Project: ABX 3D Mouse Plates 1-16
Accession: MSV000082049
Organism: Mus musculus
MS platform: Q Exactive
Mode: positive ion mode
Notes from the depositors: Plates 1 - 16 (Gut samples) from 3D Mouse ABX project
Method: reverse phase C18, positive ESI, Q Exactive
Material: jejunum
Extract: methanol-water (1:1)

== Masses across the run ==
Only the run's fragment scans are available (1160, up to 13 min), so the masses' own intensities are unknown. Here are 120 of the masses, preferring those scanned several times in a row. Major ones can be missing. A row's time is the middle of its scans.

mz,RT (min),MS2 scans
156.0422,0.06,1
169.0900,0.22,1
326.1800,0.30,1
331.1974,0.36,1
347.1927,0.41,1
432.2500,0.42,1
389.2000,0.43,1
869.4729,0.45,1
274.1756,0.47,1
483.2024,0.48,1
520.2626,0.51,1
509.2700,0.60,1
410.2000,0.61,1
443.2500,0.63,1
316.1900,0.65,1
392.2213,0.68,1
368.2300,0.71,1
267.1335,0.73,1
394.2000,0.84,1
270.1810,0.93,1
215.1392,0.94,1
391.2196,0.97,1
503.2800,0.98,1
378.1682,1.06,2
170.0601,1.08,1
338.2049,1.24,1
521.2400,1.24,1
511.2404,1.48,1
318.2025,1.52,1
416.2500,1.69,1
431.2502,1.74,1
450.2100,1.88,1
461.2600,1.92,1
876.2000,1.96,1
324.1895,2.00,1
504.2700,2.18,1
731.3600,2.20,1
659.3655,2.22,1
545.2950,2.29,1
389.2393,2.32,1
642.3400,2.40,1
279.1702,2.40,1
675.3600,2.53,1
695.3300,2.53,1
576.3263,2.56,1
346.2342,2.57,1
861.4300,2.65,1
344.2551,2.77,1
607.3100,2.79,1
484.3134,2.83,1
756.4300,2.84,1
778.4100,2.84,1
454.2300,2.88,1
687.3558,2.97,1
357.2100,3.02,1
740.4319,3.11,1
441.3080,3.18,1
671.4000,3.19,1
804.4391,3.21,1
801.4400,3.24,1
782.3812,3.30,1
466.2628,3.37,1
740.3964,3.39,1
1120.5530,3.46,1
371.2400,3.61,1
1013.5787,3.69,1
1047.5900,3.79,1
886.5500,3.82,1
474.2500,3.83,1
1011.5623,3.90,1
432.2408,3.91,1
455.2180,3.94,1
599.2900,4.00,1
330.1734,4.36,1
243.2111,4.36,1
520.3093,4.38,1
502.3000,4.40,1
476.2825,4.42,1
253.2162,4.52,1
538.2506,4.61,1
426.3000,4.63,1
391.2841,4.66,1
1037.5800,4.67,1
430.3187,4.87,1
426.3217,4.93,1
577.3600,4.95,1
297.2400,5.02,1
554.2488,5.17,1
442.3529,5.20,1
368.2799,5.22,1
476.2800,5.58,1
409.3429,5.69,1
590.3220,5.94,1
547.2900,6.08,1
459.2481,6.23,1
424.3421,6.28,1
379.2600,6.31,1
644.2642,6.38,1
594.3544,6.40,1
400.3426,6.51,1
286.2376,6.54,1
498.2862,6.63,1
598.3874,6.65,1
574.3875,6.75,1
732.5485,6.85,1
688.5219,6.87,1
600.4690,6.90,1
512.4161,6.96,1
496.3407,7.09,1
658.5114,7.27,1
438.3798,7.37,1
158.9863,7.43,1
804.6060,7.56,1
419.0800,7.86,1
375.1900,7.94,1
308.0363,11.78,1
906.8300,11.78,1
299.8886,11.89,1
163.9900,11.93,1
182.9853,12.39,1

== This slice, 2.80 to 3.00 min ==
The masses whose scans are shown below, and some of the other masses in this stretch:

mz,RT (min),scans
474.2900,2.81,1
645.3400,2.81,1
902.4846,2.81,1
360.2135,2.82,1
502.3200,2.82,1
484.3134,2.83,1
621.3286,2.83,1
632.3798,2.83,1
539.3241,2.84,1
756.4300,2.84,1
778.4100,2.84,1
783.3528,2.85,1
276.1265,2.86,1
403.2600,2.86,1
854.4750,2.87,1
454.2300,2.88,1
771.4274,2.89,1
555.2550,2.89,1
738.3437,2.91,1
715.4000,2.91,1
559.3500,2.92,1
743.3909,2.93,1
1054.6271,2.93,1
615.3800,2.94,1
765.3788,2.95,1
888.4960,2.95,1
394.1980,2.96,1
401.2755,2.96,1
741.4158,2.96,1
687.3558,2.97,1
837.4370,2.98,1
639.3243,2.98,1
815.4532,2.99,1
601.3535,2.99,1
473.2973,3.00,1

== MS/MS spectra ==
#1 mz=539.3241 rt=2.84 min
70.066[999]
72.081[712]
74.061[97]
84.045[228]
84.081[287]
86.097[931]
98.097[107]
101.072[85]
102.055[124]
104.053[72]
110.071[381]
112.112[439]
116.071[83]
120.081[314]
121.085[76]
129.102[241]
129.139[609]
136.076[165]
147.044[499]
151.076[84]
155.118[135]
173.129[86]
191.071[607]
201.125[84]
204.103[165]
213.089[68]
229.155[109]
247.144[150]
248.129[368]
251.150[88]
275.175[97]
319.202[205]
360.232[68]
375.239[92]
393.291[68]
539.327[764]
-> C30H43N4O5+; most likely C30H42N4O5 as [M+H]+. No structure assigned. A better scan would help confirm this.

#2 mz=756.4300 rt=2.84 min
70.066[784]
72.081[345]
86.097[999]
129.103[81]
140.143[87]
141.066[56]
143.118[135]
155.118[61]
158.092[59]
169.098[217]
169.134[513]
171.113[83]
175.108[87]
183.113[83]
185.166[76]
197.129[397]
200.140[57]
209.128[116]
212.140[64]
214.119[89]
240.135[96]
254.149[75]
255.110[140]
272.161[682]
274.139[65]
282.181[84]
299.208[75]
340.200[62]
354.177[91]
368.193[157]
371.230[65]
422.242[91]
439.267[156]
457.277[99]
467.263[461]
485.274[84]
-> Low-mass fragments fit 169.134 C9H17N2O+, 169.098 C8H13N2O2+, 86.097 C5H12N+, 72.081 C4H10N+, 70.066 C4H8N+. Often a marker: 86.097 (leucine or isoleucine immonium), 70.066 (proline immonium); isomers are possible.

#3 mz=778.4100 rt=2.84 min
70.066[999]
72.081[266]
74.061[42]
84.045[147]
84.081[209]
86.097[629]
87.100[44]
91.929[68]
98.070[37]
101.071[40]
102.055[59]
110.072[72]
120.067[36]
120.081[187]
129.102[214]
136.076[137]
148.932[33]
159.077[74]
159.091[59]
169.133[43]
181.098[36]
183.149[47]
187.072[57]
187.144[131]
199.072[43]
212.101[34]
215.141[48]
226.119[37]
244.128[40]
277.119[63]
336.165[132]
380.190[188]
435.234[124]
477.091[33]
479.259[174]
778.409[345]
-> Tentative composition C35H56N9O11+. This ion alone may not settle the call.

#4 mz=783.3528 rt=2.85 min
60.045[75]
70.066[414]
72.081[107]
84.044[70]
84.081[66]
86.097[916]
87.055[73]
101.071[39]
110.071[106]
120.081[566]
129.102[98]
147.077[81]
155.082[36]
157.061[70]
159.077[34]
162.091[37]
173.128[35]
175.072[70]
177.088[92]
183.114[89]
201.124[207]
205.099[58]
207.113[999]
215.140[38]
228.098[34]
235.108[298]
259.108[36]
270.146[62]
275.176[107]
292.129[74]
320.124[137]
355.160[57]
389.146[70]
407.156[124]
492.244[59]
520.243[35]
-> Low-mass fragments fit 120.081 C8H10N+, 110.071 C5H8N3+, 86.097 C5H12N+, 72.081 C4H10N+, 70.066 C4H8N+. Often a marker: 120.081 (phenylalanine immonium), 86.097 (leucine or isoleucine immonium), 70.066 (proline immonium); isomers are possible.

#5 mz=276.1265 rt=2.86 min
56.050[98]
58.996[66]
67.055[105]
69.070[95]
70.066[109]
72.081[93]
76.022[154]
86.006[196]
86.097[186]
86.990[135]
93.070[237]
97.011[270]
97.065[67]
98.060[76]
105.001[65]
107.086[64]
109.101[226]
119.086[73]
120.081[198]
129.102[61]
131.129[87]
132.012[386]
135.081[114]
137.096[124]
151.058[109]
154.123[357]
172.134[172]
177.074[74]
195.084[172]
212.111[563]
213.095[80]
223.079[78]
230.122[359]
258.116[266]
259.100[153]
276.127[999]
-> Precursor loses NH3 to 259.100, H2O to 258.116, CH2O2 to 230.122, CH2O2 + H2O to 212.111. Fragments: 230.122 C11H20NO2S+, 212.111 C11H18NOS+, 132.012 C4H6NO2S+. [M+H]+ of C12H21NO4S; best candidate, uncertain: 2-(7-carboxyheptyl)-1,3-thiazolidine-4-carboxylic acid, O=C(O)CCCCCCCC1NC(C(=O)O)CS1. Likely class: Carboxylic acids and derivatives.
Candidates for C12H21NO4S [M+H]+, with the chance of each: 0.68 2-(7-carboxyheptyl)-1,3-thiazolidine-4-carboxylic acid, O=C(O)CCCCCCCC1NC(C(=O)O)CS1; 0.32 other

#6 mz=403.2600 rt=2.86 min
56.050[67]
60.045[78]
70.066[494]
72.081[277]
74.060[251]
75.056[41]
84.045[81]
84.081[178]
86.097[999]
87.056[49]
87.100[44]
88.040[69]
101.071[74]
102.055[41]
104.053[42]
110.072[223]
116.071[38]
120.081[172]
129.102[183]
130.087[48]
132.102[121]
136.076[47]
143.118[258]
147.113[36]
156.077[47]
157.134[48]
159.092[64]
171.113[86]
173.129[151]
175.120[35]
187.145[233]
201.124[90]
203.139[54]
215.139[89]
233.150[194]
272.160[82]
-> Tentative formulas, best first: C23H35N2O4+ 0.73. Top candidate: [M+H]+ of C23H34N2O4. If C23H35N2O4+: fragments: 143.118 C7H15N2O+, 86.097 C5H12N+, 72.081 C4H10N+, 70.066 C4H8N+.

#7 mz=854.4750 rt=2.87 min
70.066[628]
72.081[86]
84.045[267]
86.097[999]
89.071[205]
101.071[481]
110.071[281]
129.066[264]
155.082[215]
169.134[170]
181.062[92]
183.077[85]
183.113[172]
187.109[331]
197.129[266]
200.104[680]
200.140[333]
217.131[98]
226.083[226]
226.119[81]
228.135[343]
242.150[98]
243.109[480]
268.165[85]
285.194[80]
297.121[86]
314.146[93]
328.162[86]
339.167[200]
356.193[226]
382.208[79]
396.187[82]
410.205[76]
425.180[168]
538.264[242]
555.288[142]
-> Peaks explained: 200.104 C8H14N3O3+, 86.097 C5H12N+. C37H64N11O12+; most likely C37H63N11O12 as [M+H]+. No structure assigned.

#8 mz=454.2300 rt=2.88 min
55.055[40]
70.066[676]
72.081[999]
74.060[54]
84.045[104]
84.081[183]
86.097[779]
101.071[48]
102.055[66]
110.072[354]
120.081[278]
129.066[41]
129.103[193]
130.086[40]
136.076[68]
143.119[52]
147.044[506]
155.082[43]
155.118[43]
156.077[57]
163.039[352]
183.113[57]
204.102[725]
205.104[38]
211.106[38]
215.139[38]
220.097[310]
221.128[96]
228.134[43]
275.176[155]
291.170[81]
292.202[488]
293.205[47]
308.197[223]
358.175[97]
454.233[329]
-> Tentative composition C20H32N5O7+. This ion alone may not settle the call.

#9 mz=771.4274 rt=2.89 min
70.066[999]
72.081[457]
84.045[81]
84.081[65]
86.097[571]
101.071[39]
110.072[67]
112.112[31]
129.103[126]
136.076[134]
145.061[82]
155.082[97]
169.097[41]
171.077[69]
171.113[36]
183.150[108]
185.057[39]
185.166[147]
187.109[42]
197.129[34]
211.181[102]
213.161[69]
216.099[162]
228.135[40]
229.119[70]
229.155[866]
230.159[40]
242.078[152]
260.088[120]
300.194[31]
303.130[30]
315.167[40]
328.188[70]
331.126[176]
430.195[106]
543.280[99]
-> Assigned product ions: 229.155 C11H21N2O3+, 185.166 C10H21N2O+, 136.076 C8H10NO+, 86.097 C5H12N+, 72.081 C4H10N+, 70.066 C4H8N+. Tentative composition C34H59N8O12+.

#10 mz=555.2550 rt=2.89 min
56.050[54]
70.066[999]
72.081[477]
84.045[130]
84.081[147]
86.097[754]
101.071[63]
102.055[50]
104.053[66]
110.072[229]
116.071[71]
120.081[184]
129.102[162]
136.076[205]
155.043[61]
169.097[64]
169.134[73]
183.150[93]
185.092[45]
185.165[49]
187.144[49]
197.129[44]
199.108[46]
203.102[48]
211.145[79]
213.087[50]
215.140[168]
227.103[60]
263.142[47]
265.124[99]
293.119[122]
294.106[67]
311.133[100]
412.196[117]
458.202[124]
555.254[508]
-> Low-mass fragments fit 136.076 C8H10NO+, 110.072 C5H8N3+, 86.097 C5H12N+, 72.081 C4H10N+, 70.066 C4H8N+. Often a marker: 136.076 (tyrosine immonium), 110.072 (histidine immonium), 86.097 (leucine or isoleucine immonium); isomers are possible. Tentative formulas, best first: C26H39N2O11+ 0.38.

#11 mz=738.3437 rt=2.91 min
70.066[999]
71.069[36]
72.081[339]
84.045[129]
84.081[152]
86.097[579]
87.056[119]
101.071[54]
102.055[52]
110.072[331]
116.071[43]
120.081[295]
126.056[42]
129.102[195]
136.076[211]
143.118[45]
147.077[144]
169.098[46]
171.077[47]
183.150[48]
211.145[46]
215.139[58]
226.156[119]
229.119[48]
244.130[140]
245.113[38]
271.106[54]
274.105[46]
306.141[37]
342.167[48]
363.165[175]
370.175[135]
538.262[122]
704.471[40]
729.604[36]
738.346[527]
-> Tentative composition C34H49N7NaO10+. This ion alone may not settle the call.

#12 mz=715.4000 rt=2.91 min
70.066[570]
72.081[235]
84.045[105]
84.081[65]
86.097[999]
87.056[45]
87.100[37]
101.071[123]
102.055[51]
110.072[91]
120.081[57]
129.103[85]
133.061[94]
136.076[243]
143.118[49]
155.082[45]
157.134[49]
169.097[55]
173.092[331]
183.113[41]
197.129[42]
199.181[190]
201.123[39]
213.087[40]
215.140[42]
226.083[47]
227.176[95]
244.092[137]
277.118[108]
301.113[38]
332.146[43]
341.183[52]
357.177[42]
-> Tentative composition C31H55N8O11+. This ion alone may not settle the call.

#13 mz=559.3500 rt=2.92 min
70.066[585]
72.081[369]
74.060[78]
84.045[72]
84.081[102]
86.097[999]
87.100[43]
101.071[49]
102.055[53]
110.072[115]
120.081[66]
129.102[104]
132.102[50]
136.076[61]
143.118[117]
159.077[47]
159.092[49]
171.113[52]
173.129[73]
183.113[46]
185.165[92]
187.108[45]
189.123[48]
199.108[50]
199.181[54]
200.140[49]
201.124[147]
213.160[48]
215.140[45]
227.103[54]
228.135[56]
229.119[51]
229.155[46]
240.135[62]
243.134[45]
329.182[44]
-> Low-mass fragments fit 110.072 C5H8N3+, 86.097 C5H12N+, 84.081 C5H10N+, 72.081 C4H10N+, 70.066 C4H8N+. Often a marker: 86.097 (leucine or isoleucine immonium), 70.066 (proline immonium); isomers are possible. Tentative formulas, best first: C30H47N4O6+ 0.09.

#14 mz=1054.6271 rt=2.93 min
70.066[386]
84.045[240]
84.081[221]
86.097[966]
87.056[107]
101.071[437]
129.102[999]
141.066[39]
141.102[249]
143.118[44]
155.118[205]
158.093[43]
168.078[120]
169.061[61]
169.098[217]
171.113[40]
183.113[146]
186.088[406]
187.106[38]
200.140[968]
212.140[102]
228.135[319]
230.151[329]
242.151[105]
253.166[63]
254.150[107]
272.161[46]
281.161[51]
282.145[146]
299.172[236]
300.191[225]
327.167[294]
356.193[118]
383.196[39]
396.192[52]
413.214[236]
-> Low-mass fragments fit 141.102 C7H13N2O+, 101.071 C4H9N2O+, 86.097 C5H12N+, 84.045 C4H6NO+, 70.066 C4H8N+. Often a marker: 86.097 (leucine or isoleucine immonium), 84.045 (glutamate or glutamine fragment), 70.066 (proline immonium); isomers are possible.

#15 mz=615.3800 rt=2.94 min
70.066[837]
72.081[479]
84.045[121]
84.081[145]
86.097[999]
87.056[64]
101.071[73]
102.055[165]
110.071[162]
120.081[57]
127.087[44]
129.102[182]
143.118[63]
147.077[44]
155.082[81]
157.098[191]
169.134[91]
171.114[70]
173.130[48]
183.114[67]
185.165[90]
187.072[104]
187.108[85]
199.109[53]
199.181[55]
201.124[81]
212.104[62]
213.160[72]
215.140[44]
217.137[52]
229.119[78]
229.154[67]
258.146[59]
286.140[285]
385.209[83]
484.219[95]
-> Tentative composition C27H51N8O8+. This ion alone may not settle the call.

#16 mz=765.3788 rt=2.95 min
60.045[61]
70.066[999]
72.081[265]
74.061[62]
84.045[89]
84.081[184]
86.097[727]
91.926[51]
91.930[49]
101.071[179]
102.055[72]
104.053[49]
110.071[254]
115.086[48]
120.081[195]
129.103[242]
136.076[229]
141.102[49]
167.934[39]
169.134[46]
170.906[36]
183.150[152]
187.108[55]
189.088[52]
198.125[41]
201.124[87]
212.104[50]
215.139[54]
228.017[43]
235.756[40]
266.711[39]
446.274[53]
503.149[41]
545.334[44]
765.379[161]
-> C32H54N8NaO12+; most likely C32H54N8O12 as [M+Na]+. No structure assigned. This ion alone may not settle the call.

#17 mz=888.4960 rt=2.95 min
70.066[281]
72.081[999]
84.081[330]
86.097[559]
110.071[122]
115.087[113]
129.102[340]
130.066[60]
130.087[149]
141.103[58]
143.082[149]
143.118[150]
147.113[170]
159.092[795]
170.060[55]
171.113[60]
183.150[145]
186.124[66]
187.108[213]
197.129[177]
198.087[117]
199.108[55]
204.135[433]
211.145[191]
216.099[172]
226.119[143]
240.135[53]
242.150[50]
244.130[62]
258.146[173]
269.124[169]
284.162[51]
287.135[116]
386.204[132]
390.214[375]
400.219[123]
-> Fragment formulas: 159.092 C10H11N2+, 72.081 C4H10N+. Tentative composition C41H66N11O11+.

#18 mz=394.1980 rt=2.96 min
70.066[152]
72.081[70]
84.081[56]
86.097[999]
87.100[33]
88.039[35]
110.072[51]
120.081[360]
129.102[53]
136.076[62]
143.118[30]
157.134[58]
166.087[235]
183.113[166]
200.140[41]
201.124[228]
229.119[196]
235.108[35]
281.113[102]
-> Assigned product ions: 166.087 C9H12NO2+, 120.081 C8H10N+, 86.097 C5H12N+. C19H28N3O6+; most likely C19H27N3O6 as [M+H]+. No structure assigned.

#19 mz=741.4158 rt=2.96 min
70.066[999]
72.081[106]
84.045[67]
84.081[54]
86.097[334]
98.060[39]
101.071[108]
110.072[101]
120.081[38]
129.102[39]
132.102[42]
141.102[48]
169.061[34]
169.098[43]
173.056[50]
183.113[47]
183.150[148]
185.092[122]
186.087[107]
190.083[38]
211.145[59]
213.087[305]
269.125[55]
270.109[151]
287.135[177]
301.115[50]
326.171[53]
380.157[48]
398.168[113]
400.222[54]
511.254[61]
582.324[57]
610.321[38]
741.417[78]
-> Tentative composition C33H57N8O11+. A better scan would help confirm this.

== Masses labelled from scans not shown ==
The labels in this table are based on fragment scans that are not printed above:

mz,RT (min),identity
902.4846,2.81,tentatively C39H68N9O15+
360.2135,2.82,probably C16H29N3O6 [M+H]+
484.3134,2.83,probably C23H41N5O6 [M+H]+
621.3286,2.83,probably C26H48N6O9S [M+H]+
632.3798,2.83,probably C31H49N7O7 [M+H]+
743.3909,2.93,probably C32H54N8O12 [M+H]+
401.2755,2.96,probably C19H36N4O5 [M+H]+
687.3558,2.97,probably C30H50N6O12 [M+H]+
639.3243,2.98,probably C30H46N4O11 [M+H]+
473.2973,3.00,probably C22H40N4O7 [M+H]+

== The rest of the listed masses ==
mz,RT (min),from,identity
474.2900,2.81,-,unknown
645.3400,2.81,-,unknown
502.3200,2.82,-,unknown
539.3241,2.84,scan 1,probably C30H42N4O5 [M+H]+
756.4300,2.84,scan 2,unknown
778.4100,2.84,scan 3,tentatively C35H56N9O11+
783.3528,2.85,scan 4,unknown
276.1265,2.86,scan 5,"tentatively 2-(7-carboxyheptyl)-1,3-thiazolidine-4-carboxylic acid, C12H21NO4S [M+H]+"
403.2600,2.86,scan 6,unknown
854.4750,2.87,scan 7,probably C37H63N11O12 [M+H]+
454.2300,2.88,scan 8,tentatively C20H32N5O7+
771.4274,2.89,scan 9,tentatively C34H59N8O12+
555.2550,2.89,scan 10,unknown
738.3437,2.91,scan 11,tentatively C34H49N7NaO10+
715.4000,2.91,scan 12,tentatively C31H55N8O11+
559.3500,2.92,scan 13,unknown
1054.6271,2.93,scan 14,unknown
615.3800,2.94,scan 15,tentatively C27H51N8O8+
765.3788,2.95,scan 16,probably C32H54N8O12 [M+Na]+
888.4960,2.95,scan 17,tentatively C41H66N11O11+
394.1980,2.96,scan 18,probably C19H27N3O6 [M+H]+
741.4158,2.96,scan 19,tentatively C33H57N8O11+
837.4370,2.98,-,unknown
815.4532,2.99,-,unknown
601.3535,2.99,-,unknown